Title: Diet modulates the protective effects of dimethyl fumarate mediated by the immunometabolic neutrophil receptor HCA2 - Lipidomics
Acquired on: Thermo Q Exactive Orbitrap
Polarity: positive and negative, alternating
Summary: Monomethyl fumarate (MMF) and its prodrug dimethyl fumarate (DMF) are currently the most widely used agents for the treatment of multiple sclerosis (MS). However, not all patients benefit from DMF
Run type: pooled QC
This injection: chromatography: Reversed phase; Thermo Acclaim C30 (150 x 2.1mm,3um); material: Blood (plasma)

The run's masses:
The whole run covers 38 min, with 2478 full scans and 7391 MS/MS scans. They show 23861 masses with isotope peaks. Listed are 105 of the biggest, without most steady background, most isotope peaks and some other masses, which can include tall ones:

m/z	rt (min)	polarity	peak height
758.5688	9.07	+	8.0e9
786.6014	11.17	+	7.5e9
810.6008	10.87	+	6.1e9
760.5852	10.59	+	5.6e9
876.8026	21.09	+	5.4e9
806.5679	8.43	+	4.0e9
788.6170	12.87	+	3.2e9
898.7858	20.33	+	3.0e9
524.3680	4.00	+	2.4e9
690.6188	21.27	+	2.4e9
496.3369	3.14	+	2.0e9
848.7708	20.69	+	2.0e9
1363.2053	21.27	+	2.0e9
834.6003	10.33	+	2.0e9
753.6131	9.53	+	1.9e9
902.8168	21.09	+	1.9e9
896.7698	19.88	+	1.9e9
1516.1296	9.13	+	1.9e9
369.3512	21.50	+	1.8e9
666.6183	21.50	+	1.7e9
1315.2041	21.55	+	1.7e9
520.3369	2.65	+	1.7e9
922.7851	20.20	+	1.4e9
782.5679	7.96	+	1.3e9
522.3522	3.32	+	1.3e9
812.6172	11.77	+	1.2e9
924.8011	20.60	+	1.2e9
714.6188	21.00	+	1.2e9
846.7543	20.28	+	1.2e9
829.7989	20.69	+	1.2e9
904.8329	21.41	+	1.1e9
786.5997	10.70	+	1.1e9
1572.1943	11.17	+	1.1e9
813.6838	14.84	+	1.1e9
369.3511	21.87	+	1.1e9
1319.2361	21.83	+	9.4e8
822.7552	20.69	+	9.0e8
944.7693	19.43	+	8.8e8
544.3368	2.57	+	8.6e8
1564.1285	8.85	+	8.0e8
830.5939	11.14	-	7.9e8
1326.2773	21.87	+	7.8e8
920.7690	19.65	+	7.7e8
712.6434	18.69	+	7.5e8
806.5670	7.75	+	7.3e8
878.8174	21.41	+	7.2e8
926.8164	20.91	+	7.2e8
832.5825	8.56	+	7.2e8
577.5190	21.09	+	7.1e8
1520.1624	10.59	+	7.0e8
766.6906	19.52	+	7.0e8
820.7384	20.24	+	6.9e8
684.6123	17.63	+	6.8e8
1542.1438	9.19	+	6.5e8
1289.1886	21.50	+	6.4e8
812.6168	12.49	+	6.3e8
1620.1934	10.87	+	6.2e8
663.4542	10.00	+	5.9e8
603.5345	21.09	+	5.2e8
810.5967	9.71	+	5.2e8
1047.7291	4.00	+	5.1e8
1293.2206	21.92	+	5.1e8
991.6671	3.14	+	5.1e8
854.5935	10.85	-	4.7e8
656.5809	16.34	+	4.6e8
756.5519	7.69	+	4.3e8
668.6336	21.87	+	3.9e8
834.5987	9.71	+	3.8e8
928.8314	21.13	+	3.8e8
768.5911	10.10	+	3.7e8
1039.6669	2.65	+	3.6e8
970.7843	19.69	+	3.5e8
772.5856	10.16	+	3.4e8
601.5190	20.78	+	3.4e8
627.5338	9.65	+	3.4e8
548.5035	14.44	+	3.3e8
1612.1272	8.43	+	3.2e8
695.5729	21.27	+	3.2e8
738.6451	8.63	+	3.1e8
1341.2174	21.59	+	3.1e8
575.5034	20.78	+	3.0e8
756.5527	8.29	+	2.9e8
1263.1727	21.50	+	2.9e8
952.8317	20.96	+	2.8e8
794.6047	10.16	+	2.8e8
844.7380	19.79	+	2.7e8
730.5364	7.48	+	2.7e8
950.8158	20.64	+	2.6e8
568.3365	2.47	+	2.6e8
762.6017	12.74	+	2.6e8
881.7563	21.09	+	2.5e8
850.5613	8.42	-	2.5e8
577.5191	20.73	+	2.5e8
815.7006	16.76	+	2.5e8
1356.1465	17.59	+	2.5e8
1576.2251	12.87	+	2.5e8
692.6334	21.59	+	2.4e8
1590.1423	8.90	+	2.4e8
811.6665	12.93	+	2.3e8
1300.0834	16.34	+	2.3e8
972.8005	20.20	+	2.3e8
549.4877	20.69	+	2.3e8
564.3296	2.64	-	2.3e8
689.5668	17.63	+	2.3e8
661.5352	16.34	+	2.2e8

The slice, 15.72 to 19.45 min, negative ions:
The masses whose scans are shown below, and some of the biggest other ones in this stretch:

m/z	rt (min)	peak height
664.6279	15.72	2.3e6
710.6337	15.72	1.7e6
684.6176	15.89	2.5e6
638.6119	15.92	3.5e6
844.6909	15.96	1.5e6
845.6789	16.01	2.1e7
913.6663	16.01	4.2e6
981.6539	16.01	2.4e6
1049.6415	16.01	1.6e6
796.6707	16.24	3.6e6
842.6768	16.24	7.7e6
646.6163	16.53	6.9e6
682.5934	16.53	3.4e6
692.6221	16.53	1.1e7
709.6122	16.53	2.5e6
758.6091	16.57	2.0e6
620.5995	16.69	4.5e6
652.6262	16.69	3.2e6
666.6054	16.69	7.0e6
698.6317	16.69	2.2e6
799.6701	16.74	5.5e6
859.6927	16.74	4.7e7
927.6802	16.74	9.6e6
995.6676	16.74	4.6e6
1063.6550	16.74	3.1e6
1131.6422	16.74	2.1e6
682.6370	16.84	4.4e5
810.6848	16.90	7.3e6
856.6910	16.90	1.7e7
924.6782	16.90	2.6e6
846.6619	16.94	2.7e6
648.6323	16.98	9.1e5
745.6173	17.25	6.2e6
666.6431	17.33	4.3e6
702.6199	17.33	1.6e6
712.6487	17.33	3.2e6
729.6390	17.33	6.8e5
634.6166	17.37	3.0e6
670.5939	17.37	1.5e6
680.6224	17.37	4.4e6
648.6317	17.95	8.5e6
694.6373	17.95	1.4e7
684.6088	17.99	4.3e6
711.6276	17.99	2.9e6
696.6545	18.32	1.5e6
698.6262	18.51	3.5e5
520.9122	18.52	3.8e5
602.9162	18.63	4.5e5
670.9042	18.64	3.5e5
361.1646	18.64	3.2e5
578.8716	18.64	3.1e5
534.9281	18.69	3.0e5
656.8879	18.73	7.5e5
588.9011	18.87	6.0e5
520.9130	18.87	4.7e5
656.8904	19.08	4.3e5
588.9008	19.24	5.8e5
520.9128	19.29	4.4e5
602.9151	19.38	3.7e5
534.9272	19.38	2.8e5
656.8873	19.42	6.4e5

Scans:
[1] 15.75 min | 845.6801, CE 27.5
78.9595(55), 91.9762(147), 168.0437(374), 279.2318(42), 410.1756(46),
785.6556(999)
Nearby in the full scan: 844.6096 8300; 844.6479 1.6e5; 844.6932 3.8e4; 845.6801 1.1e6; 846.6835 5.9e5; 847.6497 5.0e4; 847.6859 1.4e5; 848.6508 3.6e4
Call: C47H94N2O8P-; most likely C46H93N2O6P as [M+HCOO]-. No structure assigned. Likely class: Sphingolipids.
Annotated peaks:
m/z 78.9595 O3P-
m/z 168.0437 C4H11NO4P-
m/z 785.6556 C45H90N2O6P- (C2H4O2 lost)

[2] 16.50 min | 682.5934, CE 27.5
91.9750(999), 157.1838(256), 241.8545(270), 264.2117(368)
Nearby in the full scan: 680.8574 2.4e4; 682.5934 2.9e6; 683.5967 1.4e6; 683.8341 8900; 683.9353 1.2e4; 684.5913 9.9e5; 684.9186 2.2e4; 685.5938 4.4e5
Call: Composition C42H81ClNO3-; not identified further. This ion alone may not settle the call. Much of the strong signal is not assigned to this ion.

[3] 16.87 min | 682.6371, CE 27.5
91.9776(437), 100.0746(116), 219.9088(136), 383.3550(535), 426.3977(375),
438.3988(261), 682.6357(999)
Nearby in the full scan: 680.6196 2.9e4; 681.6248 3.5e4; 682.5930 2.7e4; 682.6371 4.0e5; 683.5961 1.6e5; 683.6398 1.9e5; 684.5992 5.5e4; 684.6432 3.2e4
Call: Composition C42H84NO5-; not identified further. Likely class: Sphingolipids.
Annotated peaks:
m/z 383.3550 C24H47O3-
m/z 426.3977 C26H52NO3-
m/z 438.3988 C27H52NO3-
m/z 682.6357 precursor

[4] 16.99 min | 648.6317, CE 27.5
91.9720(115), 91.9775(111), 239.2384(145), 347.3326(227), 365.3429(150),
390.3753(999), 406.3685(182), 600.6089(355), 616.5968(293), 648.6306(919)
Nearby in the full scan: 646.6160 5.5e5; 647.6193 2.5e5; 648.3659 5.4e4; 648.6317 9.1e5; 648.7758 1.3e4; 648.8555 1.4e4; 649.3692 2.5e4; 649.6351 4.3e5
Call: Composition C42H82NO3-; not identified further. Likely class: Sphingolipids.
Annotated peaks:
m/z 239.2384 C16H31O-
m/z 347.3326 C24H43O-
m/z 365.3429 C24H45O2-
m/z 390.3753 C26H48NO-
m/z 406.3685 C26H48NO2-
m/z 600.6089 C41H78NO- (CH4O2 lost)
m/z 648.6306 precursor

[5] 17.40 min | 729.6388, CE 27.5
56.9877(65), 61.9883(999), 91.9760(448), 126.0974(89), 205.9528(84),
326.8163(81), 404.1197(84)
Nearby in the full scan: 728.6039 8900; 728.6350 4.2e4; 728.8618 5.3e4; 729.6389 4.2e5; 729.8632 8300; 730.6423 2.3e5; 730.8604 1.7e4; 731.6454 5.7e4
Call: Formula candidates: C42H85N2O7-, score 0.09.

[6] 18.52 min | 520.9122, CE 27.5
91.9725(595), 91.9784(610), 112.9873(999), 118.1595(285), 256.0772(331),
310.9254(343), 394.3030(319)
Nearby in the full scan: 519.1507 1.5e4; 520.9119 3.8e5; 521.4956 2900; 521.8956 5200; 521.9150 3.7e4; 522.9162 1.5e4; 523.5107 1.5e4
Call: Reads as inorganic or metal-containing ion. This scan alone may not settle the call.

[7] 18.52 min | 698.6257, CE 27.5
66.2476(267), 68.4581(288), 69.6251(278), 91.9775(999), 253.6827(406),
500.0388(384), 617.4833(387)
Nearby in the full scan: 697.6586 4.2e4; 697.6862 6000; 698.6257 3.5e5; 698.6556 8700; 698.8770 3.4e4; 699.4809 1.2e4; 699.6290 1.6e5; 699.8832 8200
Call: Ion formula probably C43H85ClNO3-. This ion alone may not settle the call. Much of the strong signal is not assigned to this ion.

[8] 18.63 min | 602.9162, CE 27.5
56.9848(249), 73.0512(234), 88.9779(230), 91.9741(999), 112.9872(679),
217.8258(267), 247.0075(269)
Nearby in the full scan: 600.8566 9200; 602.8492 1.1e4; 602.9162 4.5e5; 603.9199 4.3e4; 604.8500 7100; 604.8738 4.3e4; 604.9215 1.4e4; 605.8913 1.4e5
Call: Reads as inorganic or metal-containing ion.

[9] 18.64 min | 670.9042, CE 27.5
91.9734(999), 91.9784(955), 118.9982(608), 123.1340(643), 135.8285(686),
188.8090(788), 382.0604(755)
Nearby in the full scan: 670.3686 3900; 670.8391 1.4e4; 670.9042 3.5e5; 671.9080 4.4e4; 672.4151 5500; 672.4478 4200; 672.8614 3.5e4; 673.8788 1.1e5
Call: Reads as inorganic or metal-containing ion.

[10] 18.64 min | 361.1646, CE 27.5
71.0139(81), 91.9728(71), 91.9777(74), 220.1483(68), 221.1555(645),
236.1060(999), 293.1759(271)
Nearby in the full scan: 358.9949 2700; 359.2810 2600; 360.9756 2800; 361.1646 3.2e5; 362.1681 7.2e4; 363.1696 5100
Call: Formula candidates: C20H25O6-, score 0.90. If right, neutral C20H26O6, [M-H]-. Assuming C20H25O6-: assigned ions: 221.1555 C14H21O2-, 71.0139 C3H3O2-.

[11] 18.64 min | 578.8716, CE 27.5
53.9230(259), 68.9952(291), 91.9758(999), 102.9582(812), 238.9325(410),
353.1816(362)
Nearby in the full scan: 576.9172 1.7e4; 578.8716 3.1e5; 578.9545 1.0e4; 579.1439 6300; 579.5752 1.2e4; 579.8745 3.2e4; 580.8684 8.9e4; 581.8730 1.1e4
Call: Reads as inorganic or metal-containing ion.

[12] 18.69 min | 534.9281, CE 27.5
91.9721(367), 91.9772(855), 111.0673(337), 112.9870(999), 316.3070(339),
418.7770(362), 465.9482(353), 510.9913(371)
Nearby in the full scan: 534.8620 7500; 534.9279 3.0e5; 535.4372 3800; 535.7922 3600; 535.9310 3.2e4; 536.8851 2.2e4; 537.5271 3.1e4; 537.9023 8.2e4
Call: Reads as inorganic or metal-containing ion.

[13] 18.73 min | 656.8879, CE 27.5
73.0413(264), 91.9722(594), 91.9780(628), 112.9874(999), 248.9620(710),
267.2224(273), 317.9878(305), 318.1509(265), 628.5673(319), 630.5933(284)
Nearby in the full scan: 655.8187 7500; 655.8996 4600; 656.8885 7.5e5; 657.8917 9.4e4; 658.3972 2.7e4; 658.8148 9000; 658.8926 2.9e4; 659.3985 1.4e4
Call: Reads as inorganic or metal-containing ion.

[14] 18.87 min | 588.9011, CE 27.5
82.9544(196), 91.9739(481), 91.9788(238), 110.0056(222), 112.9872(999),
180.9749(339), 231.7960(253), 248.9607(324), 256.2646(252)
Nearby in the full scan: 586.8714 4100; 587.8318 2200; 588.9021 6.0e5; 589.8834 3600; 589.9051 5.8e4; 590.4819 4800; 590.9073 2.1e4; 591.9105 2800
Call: Reads as inorganic or metal-containing ion.

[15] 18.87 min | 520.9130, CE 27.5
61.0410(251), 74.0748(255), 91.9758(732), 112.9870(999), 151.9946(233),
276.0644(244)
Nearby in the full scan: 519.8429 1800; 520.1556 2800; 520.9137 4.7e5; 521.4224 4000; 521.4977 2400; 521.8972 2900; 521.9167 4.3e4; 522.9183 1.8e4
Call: Reads as inorganic or metal-containing ion.

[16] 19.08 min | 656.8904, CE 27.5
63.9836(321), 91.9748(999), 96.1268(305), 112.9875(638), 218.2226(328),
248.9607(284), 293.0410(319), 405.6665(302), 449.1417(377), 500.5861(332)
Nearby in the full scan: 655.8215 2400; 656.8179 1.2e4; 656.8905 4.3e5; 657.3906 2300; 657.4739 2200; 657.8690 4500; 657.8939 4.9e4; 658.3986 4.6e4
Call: Reads as inorganic or metal-containing ion.

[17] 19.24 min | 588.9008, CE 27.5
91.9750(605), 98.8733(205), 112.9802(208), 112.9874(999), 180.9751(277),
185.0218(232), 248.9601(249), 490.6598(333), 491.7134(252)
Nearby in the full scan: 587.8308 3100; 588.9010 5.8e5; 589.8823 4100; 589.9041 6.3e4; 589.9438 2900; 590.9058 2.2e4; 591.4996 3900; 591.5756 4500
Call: Reads as inorganic or metal-containing ion.

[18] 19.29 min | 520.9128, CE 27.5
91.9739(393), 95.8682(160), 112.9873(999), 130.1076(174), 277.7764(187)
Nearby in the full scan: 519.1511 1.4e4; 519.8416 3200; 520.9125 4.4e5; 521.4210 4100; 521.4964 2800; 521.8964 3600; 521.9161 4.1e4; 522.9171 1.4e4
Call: Reads as inorganic or metal-containing ion.

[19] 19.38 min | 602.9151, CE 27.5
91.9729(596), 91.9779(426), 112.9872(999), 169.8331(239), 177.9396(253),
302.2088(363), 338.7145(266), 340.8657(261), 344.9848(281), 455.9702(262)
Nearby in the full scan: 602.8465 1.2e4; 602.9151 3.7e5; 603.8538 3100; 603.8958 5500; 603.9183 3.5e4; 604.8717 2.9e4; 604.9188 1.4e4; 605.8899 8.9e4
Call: Reads as inorganic or metal-containing ion.

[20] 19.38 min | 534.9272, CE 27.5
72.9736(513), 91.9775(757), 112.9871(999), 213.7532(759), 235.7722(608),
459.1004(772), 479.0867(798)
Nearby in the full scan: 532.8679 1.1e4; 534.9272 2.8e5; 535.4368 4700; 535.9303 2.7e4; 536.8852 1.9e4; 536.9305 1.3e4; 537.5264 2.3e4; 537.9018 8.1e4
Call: Reads as inorganic or metal-containing ion.

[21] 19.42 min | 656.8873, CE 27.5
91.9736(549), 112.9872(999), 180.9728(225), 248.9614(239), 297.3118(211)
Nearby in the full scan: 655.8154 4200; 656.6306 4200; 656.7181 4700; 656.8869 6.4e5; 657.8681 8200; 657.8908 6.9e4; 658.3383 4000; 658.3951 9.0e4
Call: Reads as inorganic or metal-containing ion.

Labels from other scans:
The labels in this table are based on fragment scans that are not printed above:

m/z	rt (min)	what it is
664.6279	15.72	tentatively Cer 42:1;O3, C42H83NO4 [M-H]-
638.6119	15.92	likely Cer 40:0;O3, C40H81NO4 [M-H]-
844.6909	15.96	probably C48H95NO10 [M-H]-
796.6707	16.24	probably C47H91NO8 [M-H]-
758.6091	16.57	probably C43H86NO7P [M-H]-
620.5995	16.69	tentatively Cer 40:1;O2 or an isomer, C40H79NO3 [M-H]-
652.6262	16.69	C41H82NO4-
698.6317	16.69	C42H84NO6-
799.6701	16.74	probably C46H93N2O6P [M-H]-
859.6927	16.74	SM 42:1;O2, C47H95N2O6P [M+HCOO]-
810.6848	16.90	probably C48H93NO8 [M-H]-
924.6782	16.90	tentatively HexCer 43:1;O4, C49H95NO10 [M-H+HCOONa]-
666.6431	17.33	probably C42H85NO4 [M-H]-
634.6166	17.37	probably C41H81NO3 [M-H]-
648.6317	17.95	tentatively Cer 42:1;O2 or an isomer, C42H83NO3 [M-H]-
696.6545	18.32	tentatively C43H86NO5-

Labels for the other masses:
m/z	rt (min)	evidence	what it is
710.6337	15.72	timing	probably [M+HCOO]- of the molecule that gives 664.6279 (tentatively Cer 42:1;O3)
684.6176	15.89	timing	probably [M+HCOO]- of the molecule that gives 638.6119 (likely Cer 40:0;O3)
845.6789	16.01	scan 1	probably C46H93N2O6P [M+HCOO]-
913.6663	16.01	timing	probably [M+HCOO+HCOONa]- of the molecule that gives 845.6789 (C46H93N2O6P)
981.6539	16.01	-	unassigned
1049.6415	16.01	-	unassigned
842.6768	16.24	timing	probably [M+HCOO]- of the molecule that gives 796.6707 (C47H91NO8)
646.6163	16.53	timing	probably [M-H]- of the molecule that gives 682.5934 (C42H81NO3)
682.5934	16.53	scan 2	probably C42H81ClNO3- (the spectrum may be mixed), which with 646.6163, 692.6221 and 709.6122 fits [M+Cl]- of C42H81NO3
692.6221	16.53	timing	probably [M+HCOO]- of the molecule that gives 682.5934 (C42H81NO3)
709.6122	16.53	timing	probably [M+NO3]- of the molecule that gives 682.5934 (C42H81NO3)
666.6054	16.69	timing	probably [M+HCOO]- of the molecule that gives 620.5995 (tentatively Cer 40:1;O2 or an isomer)
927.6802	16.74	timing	probably [M+HCOO+HCOONa]- of the molecule that gives 859.6927 (SM 42:1;O2)
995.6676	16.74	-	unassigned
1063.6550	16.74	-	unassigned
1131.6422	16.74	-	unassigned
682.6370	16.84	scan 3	C42H84NO5-
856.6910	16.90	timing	probably [M-H]- of the molecule that gives 924.6782 (tentatively HexCer 43:1;O4)
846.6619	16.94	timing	probably [M+Cl]- of the molecule that gives 810.6848 (C48H93NO8)
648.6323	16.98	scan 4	C42H82NO3-
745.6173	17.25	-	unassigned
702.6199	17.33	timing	probably [M+Cl]- of the molecule that gives 666.6431 (C42H85NO4)
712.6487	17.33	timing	probably [M+HCOO]- of the molecule that gives 666.6431 (C42H85NO4)
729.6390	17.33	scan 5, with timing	probably [M+NO3]- of the molecule that gives 666.6431 (C42H85NO4)
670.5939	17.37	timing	probably [M+Cl]- of the molecule that gives 634.6166 (C41H81NO3)
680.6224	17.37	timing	probably [M+HCOO]- of the molecule that gives 634.6166 (C41H81NO3)
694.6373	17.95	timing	probably [M+HCOO]- of the molecule that gives 648.6317 (tentatively Cer 42:1;O2 or an isomer)
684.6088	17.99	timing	probably [M+Cl]- of the molecule that gives 648.6317 (tentatively Cer 42:1;O2 or an isomer)
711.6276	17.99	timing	probably [M+NO3]- of the molecule that gives 648.6317 (tentatively Cer 42:1;O2 or an isomer)
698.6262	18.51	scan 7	tentatively C43H85ClNO3- (the spectrum may be mixed)
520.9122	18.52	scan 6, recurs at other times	probably an inorganic or metal-containing ion (perhaps background, or a peak's tail)
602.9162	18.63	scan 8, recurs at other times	probably an inorganic or metal-containing ion (perhaps background, or a peak's tail)
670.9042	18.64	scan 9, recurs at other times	probably an inorganic or metal-containing ion (perhaps background, or a peak's tail)
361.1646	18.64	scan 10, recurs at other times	unassigned (perhaps background, or a peak's tail)
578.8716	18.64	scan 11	probably an inorganic or metal-containing ion
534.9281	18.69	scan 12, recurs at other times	probably an inorganic or metal-containing ion (perhaps background, or a peak's tail)
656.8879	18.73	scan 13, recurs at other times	probably an inorganic or metal-containing ion (perhaps background, or a peak's tail)
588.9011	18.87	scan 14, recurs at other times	probably an inorganic or metal-containing ion (perhaps background, or a peak's tail)
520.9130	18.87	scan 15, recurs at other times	probably an inorganic or metal-containing ion (perhaps background, or a peak's tail)
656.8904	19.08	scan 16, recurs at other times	probably an inorganic or metal-containing ion (perhaps background, or a peak's tail)
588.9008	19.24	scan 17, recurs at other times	probably an inorganic or metal-containing ion (perhaps background, or a peak's tail)
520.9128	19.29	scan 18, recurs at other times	probably an inorganic or metal-containing ion (perhaps background, or a peak's tail)
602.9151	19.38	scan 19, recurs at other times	probably an inorganic or metal-containing ion (perhaps background, or a peak's tail)
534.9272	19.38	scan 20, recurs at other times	probably an inorganic or metal-containing ion (perhaps background, or a peak's tail)
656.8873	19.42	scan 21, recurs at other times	probably an inorganic or metal-containing ion (perhaps background, or a peak's tail)

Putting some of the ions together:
- At 15.72 min, 2 masses probably come from one molecule, tentatively Cer 42:1;O3 (C42H83NO4): 664.6279 [M-H]- and 710.6337 [M+HCOO]-.
- At 15.92 min, 2 masses probably come from one molecule, likely Cer 40:0;O3 (C40H81NO4): 638.6119 [M-H]- and 684.6176 [M+HCOO]-.
- At 16.01 min, 2 masses probably come from one molecule, C46H93N2O6P: 845.6789 [M+HCOO]- and 913.6663 [M+HCOO+HCOONa]-.
- At 16.24 min, 2 masses probably come from one molecule, C47H91NO8: 796.6707 [M-H]- and 842.6768 [M+HCOO]-.
- At 16.53 min, 4 masses probably come from one molecule, C42H81NO3: 682.5934 [M+Cl]-, 646.6163 [M-H]-, 692.6221 [M+HCOO]- and 709.6122 [M+NO3]-.
- At 16.69 min, 2 masses probably come from one molecule, tentatively Cer 40:1;O2 or an isomer (C40H79NO3): 620.5995 [M-H]- and 666.6054 [M+HCOO]-.
- At 16.74 min, 2 masses probably come from one molecule, SM 42:1;O2 (C47H95N2O6P): 859.6927 [M+HCOO]- and 927.6802 [M+HCOO+HCOONa]-.
- At 16.90 min, 2 masses probably come from one molecule, tentatively HexCer 43:1;O4 (C49H95NO10): 924.6782 [M-H+HCOONa]- and 856.6910 [M-H]-.
- At 16.90 min, 2 masses probably come from one molecule, C48H93NO8: 810.6848 [M-H]- and 846.6619 [M+Cl]-.
- At 17.33 min, 4 masses probably come from one molecule, C42H85NO4: 666.6431 [M-H]-, 712.6487 [M+HCOO]-, 702.6199 [M+Cl]- and 729.6390 [M+NO3]-.
- At 17.37 min, 3 masses probably come from one molecule, C41H81NO3: 634.6166 [M-H]-, 680.6224 [M+HCOO]- and 670.5939 [M+Cl]-.
- At 17.95 min, 4 masses probably come from one molecule, tentatively Cer 42:1;O2 or an isomer (C42H83NO3): 648.6317 [M-H]-, 694.6373 [M+HCOO]-, 684.6088 [M+Cl]- and 711.6276 [M+NO3]-.